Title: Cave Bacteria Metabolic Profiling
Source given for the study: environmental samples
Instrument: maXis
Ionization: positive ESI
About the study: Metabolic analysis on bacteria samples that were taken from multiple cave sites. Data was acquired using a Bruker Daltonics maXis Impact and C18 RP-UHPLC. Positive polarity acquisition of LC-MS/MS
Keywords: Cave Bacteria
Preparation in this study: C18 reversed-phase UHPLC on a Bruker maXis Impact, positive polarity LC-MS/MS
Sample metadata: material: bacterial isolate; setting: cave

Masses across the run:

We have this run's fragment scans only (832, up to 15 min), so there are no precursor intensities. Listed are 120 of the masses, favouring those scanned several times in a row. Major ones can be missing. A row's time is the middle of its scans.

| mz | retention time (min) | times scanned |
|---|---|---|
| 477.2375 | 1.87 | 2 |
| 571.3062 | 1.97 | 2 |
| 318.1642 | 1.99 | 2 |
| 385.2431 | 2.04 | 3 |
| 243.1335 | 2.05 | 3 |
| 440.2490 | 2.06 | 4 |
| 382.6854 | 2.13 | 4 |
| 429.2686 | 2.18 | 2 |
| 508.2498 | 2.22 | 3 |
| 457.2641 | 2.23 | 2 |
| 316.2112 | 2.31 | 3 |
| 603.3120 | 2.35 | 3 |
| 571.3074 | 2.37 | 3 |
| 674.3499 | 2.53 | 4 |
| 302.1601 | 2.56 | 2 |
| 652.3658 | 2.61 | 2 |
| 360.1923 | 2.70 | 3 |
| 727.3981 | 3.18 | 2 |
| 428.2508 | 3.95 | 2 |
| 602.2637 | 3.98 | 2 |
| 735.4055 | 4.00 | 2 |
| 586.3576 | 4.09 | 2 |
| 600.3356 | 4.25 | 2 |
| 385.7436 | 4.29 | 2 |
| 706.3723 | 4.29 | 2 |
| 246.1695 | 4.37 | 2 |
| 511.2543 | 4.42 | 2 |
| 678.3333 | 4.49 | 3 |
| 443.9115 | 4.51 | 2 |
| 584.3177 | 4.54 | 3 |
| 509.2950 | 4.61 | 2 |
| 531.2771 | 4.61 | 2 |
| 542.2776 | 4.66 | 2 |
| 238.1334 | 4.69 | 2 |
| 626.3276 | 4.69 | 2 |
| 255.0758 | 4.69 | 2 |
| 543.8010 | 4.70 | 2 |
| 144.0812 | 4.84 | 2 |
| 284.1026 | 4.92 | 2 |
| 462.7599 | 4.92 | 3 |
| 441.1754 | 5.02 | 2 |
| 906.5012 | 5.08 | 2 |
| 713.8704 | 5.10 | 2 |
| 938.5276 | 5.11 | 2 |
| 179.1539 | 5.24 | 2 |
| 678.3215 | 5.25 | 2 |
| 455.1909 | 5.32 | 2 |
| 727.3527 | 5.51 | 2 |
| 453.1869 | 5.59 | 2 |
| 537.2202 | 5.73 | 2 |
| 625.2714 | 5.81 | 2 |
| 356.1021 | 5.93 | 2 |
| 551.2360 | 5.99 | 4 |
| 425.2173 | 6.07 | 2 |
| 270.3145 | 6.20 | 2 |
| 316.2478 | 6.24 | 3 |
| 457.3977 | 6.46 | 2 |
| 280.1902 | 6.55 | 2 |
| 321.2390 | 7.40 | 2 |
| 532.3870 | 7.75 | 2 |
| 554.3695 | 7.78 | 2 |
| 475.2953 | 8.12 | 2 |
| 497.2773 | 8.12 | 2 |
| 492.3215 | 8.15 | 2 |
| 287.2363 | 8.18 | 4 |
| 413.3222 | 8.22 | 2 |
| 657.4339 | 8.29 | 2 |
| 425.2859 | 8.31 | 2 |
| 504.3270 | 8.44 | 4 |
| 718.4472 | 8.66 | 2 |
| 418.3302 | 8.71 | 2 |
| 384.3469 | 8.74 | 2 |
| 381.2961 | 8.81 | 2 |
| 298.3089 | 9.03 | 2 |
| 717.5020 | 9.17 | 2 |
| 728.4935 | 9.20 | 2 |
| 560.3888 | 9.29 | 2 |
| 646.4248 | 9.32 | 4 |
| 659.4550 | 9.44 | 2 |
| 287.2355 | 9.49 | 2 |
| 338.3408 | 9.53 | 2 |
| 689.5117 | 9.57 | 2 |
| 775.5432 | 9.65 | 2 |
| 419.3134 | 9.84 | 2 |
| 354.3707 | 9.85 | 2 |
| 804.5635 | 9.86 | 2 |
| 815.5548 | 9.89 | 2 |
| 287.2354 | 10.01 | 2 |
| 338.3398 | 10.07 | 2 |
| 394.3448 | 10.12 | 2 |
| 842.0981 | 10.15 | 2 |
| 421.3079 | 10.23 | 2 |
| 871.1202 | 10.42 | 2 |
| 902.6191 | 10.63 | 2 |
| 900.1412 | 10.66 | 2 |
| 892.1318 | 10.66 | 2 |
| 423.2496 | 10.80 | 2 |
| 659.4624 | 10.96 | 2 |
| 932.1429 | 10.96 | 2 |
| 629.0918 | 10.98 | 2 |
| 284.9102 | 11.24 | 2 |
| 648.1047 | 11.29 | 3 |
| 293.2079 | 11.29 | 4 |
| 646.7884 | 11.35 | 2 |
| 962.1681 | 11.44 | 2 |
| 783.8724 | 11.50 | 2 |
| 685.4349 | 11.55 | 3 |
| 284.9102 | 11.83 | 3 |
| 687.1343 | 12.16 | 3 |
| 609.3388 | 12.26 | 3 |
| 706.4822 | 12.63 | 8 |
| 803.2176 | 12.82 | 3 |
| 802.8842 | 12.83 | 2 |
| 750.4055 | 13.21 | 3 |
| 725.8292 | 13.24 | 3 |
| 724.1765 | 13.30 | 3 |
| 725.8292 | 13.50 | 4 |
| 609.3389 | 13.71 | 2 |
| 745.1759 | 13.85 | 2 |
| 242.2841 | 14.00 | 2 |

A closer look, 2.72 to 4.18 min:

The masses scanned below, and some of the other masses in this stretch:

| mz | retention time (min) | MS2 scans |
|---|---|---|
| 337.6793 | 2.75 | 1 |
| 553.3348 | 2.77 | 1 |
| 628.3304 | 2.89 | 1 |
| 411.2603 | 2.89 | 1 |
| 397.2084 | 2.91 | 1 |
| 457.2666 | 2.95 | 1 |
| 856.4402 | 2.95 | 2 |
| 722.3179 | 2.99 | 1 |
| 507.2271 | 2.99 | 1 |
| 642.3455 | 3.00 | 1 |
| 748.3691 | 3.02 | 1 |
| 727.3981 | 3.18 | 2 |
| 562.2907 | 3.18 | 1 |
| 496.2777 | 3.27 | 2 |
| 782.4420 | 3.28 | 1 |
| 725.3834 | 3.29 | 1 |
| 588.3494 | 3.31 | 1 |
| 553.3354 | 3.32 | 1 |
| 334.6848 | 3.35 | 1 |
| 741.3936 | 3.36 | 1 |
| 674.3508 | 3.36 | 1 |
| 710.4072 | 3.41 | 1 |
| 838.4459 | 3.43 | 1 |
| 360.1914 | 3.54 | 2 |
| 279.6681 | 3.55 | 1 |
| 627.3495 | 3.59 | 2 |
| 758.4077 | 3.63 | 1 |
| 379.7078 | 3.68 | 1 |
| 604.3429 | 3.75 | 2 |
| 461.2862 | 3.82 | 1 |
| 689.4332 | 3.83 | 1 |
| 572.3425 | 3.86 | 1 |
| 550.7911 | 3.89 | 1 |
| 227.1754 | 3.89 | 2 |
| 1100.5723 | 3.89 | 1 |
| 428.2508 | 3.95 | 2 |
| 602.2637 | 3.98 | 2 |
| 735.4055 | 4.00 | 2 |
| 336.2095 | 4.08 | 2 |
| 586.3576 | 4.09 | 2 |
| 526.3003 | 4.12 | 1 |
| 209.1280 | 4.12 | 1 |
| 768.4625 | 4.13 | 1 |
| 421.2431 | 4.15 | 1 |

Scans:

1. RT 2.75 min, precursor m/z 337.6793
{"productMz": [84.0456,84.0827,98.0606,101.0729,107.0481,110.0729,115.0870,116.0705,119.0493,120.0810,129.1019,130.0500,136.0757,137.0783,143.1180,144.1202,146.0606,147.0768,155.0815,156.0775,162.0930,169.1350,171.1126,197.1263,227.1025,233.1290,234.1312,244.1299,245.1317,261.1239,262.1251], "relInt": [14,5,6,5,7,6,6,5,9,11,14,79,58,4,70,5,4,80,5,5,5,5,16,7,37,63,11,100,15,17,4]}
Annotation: Fragments with one fitting formula: 115.0870 C5H11N2O+, 84.0456 C4H6NO+. No confident formula. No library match.

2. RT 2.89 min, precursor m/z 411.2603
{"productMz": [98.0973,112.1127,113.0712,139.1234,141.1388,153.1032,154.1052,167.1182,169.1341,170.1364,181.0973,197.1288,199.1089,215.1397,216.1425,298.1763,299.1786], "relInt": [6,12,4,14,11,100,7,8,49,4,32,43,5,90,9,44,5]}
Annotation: Likely formula C20H34N4O5 ([M+H]+, ion C20H35N4O5+). (p = 0.87).
Annotated peaks: 298.1763: C14H24N3O4+; 215.1397: C10H19N2O3+; 199.1089: C9H15N2O3+; 197.1288: C10H17N2O2+; 181.0973: C9H13N2O2+; 169.1341: C9H17N2O+; 167.1182: C9H15N2O+; 153.1032: C8H13N2O+; 141.1388: C8H17N2+; 139.1234: C8H15N2+; 113.0712: C5H9N2O+; 112.1127: C7H14N+; 98.0973: C6H12N+

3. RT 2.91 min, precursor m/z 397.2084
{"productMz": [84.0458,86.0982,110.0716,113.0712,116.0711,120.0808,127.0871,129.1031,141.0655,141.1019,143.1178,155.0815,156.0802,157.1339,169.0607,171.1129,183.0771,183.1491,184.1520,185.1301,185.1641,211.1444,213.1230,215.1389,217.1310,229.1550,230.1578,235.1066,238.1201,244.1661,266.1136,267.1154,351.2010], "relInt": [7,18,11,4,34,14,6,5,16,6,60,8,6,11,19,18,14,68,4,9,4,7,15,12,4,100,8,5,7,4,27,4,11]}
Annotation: Likely formula C18H28N4O6 ([M+H]+, ion C18H29N4O6+). (p = 0.89).
Annotated peaks: 351.2010: C17H27N4O4+ loss of CH2O2; 266.1136: C12H16N3O4+; 244.1661: C11H22N3O3+; 229.1550: C11H21N2O3+; 215.1389: C10H19N2O3+; 213.1230: C10H17N2O3+; 211.1444: C11H19N2O2+; 185.1641: C10H21N2O+; 185.1301: C9H17N2O2+; 183.1491: C10H19N2O+; 183.0771: C8H11N2O3+; 171.1129: C8H15N2O2+; 169.0607: C7H9N2O3+; 157.1339: C8H17N2O+; 156.0802: C11H10N+; 155.0815: C7H11N2O2+; 143.1178: C7H15N2O+; 141.1019: C7H13N2O+; 141.0655: C6H9N2O2+; 129.1031: C6H13N2O+; 127.0871: C6H11N2O+; 120.0808: C8H10N+; 116.0711: C5H10NO2+; 113.0712: C5H9N2O+; 110.0716: C5H8N3+; 86.0982: C5H12N+; 84.0458: C4H6NO+

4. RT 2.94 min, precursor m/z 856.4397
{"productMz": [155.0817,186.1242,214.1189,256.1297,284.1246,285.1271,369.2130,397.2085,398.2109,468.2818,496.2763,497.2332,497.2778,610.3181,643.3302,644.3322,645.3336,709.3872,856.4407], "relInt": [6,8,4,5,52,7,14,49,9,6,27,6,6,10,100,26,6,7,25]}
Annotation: Likely formula C37H61N9O14 ([M+H]+, ion C37H62N9O14+). (p = 0.85).
Annotated peaks: 856.4407: precursor; 214.1189: C9H16N3O3+; 186.1242: C8H16N3O2+; 155.0817: C7H11N2O2+
Chance of each structure for C37H61N9O14 [M+H]+: 7% CCC(C)C(NC(=O)C(CCC(=O)O)NC(=O)CNC(=O)C1CCCN1C(=O)C(NC(=O)C(N)CC(N)=O)C(C)C)C(=O)NC(C(=O)NC(CCC(=O)O)C(=O)O)C(C)C (in silico); 4% CC(C)CC(NC(=O)C(CCC(=O)O)NC(=O)CNC(=O)C1CCCN1C(=O)C(NC(=O)C(N)CC(N)=O)C(C)C)C(=O)NC(C(=O)NC(CCC(=O)O)C(=O)O)C(C)C (in silico); 89% not listed

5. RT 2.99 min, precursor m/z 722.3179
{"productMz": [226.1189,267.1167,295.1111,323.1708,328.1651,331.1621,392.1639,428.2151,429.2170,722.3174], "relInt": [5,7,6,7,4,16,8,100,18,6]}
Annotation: Likely formula C32H47N7O10S ([M+H]+, ion C32H48N7O10S+). (p = 0.81).
Annotated peaks: 722.3174: precursor; 226.1189: C10H16N3O3+
Chance of each structure for C32H47N7O10S [M+H]+: 20% CS(=O)CCC(N)C(=O)NC(Cc1ccccc1)C(=O)N1CCCC1C(=O)N1CCCC1C(=O)NC(CCC(N)=O)C(=O)NC(CO)C(=O)O (in silico); 80% not listed

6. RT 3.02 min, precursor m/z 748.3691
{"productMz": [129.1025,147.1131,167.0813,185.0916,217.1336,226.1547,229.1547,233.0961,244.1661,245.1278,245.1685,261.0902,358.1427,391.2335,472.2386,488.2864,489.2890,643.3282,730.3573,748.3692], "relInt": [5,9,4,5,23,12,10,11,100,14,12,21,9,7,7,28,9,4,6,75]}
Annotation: [M+H]+ of C35H53N7O9S; probably CSCCC(NC(=O)C(N)CCC(=O)O)C(=O)N1CCCC1C(=O)NC(Cc1ccccc1)C(=O)N1CCCC1C(=O)NC(CCCCN)C(=O)O or a near isomer. (p = 0.75).
Annotated peaks: 748.3692: precursor; 730.3573: C35H52N7O8S+ loss of H2O; 245.1278: C14H17N2O2+; 244.1661: C11H22N3O3+; 229.1547: C11H21N2O3+; 226.1547: C11H20N3O2+; 217.1336: C13H17N2O+; 185.0916: C8H13N2O3+; 167.0813: C8H11N2O2+; 147.1131: C6H15N2O2+; 129.1025: C6H13N2O+

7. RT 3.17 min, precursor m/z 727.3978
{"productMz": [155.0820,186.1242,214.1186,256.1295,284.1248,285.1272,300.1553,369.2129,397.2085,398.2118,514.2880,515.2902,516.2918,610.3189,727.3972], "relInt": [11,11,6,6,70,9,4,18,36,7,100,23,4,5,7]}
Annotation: Best ion formula, uncertain: C32H55N8O11+. (p = 0.88).
Annotated peaks: 727.3972: precursor; 214.1186: C9H16N3O3+; 186.1242: C8H16N3O2+; 155.0820: C7H11N2O2+

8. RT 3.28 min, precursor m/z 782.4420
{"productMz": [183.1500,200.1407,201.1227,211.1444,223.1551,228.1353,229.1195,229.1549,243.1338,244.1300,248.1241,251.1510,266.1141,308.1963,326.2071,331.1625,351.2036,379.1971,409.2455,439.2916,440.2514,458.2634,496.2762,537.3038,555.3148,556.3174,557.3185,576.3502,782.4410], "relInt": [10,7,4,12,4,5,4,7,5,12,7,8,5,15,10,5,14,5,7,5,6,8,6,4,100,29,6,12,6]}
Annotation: [M+H]+ of C35H59N9O11; a weak lead is CCC(C)C(NC(=O)C(N)CC(N)=O)C(=O)N1CCCC1C(=O)N1CCCC1C(=O)NC(CC(C)C)C(=O)NC(C(=O)NC(CCC(N)=O)C(=O)O)C(C)O or something close to it. (p = 0.52).
Annotated peaks: 782.4410: precursor; 229.1549: C11H21N2O3+; 228.1353: C10H18N3O3+; 211.1444: C11H19N2O2+; 200.1407: C9H18N3O2+; 183.1500: C10H19N2O+
Chance of each structure for C35H59N9O11 [M+H]+: 25% CCC(C)C(NC(=O)C(N)CC(N)=O)C(=O)N1CCCC1C(=O)N1CCCC1C(=O)NC(CC(C)C)C(=O)NC(C(=O)NC(CCC(N)=O)C(=O)O)C(C)O; 75% not listed

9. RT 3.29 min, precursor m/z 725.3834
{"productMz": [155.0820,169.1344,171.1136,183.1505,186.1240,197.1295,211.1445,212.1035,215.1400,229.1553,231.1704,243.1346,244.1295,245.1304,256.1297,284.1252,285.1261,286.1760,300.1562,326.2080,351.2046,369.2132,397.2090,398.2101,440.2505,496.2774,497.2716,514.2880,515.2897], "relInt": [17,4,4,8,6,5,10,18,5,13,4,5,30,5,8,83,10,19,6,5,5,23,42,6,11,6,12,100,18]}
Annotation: Likely formula C32H52N8O11 ([M+H]+, ion C32H53N8O11+). A better scan would help confirm this. (p = 0.77).
Annotated peaks: 229.1553: C11H21N2O3+; 215.1400: C10H19N2O3+; 212.1035: C9H14N3O3+; 211.1445: C11H19N2O2+; 197.1295: C10H17N2O2+; 186.1240: C8H16N3O2+; 183.1505: C10H19N2O+; 171.1136: C8H15N2O2+; 169.1344: C9H17N2O+; 155.0820: C7H11N2O2+

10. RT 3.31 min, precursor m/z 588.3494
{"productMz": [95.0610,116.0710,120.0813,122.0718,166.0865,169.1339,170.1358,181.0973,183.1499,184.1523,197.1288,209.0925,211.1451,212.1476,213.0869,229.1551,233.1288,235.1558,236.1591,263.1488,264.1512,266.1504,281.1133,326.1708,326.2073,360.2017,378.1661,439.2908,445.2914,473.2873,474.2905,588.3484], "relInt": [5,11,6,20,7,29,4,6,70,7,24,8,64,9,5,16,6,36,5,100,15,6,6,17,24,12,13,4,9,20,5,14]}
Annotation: Best ion formula, uncertain: C29H46N7O6+. A better scan would help confirm this. (p = 0.53).
Annotated peaks: 588.3484: precursor; 378.1661: C18H24N3O6+; 266.1504: C13H20N3O3+; 233.1288: C13H17N2O2+; 229.1551: C11H21N2O3+; 211.1451: C11H19N2O2+; 209.0925: C10H13N2O3+; 197.1288: C10H17N2O2+; 183.1499: C10H19N2O+; 181.0973: C9H13N2O2+; 169.1339: C9H17N2O+; 166.0865: C9H12NO2+; 122.0718: C6H8N3+; 120.0813: C8H10N+; 116.0710: C5H10NO2+; 95.0610: C5H7N2+

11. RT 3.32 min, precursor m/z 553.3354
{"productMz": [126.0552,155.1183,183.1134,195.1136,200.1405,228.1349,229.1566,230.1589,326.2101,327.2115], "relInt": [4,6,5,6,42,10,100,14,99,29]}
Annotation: [M+H]+ of C26H44N6O7; a weak lead is CCC(C)C(NC(=O)C(N)CC(N)=O)C(=O)N1CCCC1C(=O)N1CCCC1C(=O)NC(CC(C)C)C(=O)O or something close to it. (p = 0.52). Likely class: Polypeptides. A better scan would help confirm this.
Annotated peaks: 228.1349: C10H18N3O3+; 200.1405: C9H18N3O2+; 195.1136: C10H15N2O2+; 183.1134: C9H15N2O2+; 155.1183: C8H15N2O+; 126.0552: C6H8NO2+
Chance of each structure for C26H44N6O7 [M+H]+: 28% CCC(C)C(NC(=O)C(N)CC(N)=O)C(=O)N1CCCC1C(=O)N1CCCC1C(=O)NC(CC(C)C)C(=O)O; 8% CCC(C)C(NC(=O)C1CCCN1C(=O)C1CCCN1C(=O)C(NC(=O)C(N)CC(N)=O)C(C)CC)C(=O)O (in silico); 64% not listed

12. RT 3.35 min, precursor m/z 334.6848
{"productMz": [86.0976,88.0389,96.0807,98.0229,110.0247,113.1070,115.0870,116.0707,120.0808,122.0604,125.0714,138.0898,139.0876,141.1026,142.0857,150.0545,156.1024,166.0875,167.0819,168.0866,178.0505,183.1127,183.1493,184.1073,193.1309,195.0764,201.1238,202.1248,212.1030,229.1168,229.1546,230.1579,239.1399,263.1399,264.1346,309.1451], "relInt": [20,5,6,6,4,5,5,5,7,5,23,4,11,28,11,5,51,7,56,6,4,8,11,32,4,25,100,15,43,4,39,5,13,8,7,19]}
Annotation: Fragments with one fitting formula: 116.0707 C5H10NO2+, 113.1070 C6H13N2+, 86.0976 C5H12N+. Commonly read as 86.0976 (leucine or isoleucine immonium), though other structures fit. No confident formula. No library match.

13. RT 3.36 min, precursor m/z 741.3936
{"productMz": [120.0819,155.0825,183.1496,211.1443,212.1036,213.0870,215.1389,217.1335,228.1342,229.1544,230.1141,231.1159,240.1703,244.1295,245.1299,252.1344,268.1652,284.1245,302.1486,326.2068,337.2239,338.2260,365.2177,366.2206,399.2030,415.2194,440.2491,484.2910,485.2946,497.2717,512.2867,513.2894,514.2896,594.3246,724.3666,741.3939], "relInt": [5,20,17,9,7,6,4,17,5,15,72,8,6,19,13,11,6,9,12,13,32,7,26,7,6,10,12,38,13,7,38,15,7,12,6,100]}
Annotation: [M+H]+ of C36H52N8O9; a weak lead is CCC(C)C(NC(=O)C1CCCN1C(=O)CNC(=O)C1CCCN1C(=O)C(N)Cc1ccccc1)C(=O)N1CCCC1C(=O)NC(CC(N)=O)C(=O)O or something close to it. (p = 0.53).
Annotated peaks: 741.3939: precursor; 724.3666: C36H50N7O9+ loss of NH3; 268.1652: C13H22N3O3+; 252.1344: C12H18N3O3+; 240.1703: C12H22N3O2+; 228.1342: C10H18N3O3+; 217.1335: C13H17N2O+; 212.1036: C9H14N3O3+; 211.1443: C11H19N2O2+; 183.1496: C10H19N2O+; 155.0825: C7H11N2O2+; 120.0819: C8H10N+

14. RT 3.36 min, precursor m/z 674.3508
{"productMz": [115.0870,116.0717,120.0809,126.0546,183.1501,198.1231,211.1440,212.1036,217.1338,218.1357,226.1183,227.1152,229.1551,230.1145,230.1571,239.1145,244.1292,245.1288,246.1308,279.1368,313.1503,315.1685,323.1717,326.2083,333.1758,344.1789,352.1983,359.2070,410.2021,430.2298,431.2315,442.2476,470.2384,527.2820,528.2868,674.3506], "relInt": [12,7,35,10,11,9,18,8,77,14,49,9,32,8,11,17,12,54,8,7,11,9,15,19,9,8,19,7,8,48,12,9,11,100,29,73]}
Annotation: [M+H]+ of C32H47N7O9; probably CC(C)C(NC(=O)C(CO)NC(=O)C(CCC(N)=O)NC(=O)C1CCCN1C(=O)C1CCCN1C(=O)C(N)Cc1ccccc1)C(=O)O or a near isomer. (p = 0.72).
Annotated peaks: 674.3506: precursor; 245.1288: C14H17N2O2+; 229.1551: C11H21N2O3+; 226.1183: C10H16N3O3+; 217.1338: C13H17N2O+; 212.1036: C9H14N3O3+; 211.1440: C11H19N2O2+; 198.1231: C9H16N3O2+; 183.1501: C10H19N2O+; 126.0546: C6H8NO2+; 120.0809: C8H10N+; 116.0717: C5H10NO2+; 115.0870: C5H11N2O+

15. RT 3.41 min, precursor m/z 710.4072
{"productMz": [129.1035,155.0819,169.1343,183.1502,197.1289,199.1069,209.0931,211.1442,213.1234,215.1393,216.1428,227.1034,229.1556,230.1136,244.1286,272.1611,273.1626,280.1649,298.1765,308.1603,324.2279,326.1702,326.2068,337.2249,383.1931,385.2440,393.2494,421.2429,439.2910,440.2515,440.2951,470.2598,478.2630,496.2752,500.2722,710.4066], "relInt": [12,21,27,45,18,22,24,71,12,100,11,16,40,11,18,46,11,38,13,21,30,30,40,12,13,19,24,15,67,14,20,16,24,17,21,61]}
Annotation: [M+H]+ of C33H55N7O10; a weak lead is CC(C)CC(NC(=O)C(NC(=O)C1CCCN1C(=O)C(N)CCC(=O)O)C(C)C)C(=O)NCC(=O)N1CCCC1C(=O)NC(C(=O)O)C(C)C or something close to it. (p = 0.52).
Annotated peaks: 710.4066: precursor; 229.1556: C11H21N2O3+; 215.1393: C10H19N2O3+; 213.1234: C10H17N2O3+; 211.1442: C11H19N2O2+; 209.0931: C10H13N2O3+; 199.1069: C9H15N2O3+; 197.1289: C10H17N2O2+; 183.1502: C10H19N2O+; 169.1343: C9H17N2O+; 155.0819: C7H11N2O2+; 129.1035: C6H13N2O+
Chance of each structure for C33H55N7O10 [M+H]+: 41% CC(C)CC(NC(=O)C(NC(=O)C1CCCN1C(=O)C(N)CCC(=O)O)C(C)C)C(=O)NCC(=O)N1CCCC1C(=O)NC(C(=O)O)C(C)C; 59% not listed

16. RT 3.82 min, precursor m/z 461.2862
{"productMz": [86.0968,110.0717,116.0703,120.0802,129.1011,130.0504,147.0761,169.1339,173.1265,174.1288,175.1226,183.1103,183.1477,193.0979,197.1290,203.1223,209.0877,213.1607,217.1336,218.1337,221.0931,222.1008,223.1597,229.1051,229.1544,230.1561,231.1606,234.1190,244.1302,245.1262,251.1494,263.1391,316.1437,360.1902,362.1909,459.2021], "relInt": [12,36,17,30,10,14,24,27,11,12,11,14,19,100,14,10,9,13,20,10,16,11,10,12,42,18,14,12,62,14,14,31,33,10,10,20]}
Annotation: Fragments with one fitting formula: 116.0703 C5H10NO2+, 86.0968 C5H12N+. No confident formula. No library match.

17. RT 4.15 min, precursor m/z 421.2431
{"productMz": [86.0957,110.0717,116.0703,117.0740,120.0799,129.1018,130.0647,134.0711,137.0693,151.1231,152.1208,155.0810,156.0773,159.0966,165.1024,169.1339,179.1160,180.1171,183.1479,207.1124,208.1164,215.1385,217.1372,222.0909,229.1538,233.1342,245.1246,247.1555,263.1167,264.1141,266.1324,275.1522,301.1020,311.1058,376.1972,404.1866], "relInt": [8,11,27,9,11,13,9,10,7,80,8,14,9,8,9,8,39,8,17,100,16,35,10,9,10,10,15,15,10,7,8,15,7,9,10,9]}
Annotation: Fragments with one fitting formula: 116.0703 C5H10NO2+, 86.0957 C5H12N+. No confident formula. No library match.

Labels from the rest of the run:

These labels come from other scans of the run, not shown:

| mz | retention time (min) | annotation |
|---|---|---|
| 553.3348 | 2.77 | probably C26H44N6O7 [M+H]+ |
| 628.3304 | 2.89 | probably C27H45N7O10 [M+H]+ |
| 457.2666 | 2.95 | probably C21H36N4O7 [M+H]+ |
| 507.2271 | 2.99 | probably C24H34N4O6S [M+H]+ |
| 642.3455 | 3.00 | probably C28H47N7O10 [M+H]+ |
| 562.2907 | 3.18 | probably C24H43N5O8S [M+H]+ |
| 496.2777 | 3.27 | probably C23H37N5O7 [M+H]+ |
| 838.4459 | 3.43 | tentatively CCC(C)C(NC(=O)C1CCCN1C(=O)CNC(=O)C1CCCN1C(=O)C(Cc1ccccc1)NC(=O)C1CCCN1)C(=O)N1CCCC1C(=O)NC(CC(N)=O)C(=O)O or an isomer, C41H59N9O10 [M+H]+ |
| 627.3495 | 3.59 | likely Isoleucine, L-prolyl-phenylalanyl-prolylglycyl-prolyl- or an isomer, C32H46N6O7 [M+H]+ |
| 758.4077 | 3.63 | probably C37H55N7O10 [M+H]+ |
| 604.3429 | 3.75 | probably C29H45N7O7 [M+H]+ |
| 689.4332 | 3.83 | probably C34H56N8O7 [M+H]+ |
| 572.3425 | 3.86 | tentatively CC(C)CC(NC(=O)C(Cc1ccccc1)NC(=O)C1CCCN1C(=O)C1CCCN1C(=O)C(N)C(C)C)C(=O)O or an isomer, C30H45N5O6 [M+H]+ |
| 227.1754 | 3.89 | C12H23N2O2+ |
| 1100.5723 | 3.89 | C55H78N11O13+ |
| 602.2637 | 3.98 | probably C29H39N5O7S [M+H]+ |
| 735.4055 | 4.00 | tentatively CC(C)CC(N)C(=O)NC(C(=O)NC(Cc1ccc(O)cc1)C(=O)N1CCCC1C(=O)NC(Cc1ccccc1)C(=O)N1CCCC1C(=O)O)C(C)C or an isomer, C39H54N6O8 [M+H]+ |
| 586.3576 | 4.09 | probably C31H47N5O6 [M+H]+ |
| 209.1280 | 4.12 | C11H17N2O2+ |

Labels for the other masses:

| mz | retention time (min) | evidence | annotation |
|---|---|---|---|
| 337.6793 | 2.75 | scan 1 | unknown |
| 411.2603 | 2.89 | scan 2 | probably C20H34N4O5 [M+H]+ |
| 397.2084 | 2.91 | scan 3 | probably C18H28N4O6 [M+H]+ |
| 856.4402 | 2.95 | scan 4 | probably C37H61N9O14 [M+H]+ |
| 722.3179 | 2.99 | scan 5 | probably C32H47N7O10S [M+H]+ |
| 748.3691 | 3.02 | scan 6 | likely CSCCC(NC(=O)C(N)CCC(=O)O)C(=O)N1CCCC1C(=O)NC(Cc1ccccc1)C(=O)N1CCCC1C(=O)NC(CCCCN)C(=O)O or an isomer, C35H53N7O9S [M+H]+ |
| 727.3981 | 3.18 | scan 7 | tentatively C32H55N8O11+ |
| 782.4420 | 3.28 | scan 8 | tentatively CCC(C)C(NC(=O)C(N)CC(N)=O)C(=O)N1CCCC1C(=O)N1CCCC1C(=O)NC(CC(C)C)C(=O)NC(C(=O)NC(CCC(N)=O)C(=O)O)C(C)O or an isomer, C35H59N9O11 [M+H]+ |
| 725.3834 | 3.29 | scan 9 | probably C32H52N8O11 [M+H]+ |
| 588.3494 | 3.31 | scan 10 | tentatively C29H46N7O6+ |
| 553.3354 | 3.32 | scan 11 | tentatively CCC(C)C(NC(=O)C(N)CC(N)=O)C(=O)N1CCCC1C(=O)N1CCCC1C(=O)NC(CC(C)C)C(=O)O or an isomer, C26H44N6O7 [M+H]+ |
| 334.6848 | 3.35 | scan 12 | unknown |
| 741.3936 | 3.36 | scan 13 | tentatively CCC(C)C(NC(=O)C1CCCN1C(=O)CNC(=O)C1CCCN1C(=O)C(N)Cc1ccccc1)C(=O)N1CCCC1C(=O)NC(CC(N)=O)C(=O)O or an isomer, C36H52N8O9 [M+H]+ |
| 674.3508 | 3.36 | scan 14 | likely CC(C)C(NC(=O)C(CO)NC(=O)C(CCC(N)=O)NC(=O)C1CCCN1C(=O)C1CCCN1C(=O)C(N)Cc1ccccc1)C(=O)O or an isomer, C32H47N7O9 [M+H]+ |
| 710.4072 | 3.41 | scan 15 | tentatively CC(C)CC(NC(=O)C(NC(=O)C1CCCN1C(=O)C(N)CCC(=O)O)C(C)C)C(=O)NCC(=O)N1CCCC1C(=O)NC(C(=O)O)C(C)C or an isomer, C33H55N7O10 [M+H]+ |
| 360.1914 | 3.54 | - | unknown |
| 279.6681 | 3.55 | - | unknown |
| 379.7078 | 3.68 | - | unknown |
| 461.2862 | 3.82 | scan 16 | unknown |
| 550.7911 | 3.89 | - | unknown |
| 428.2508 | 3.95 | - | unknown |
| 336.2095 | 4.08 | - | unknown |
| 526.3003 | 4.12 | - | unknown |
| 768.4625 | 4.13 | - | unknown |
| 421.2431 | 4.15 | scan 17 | unknown |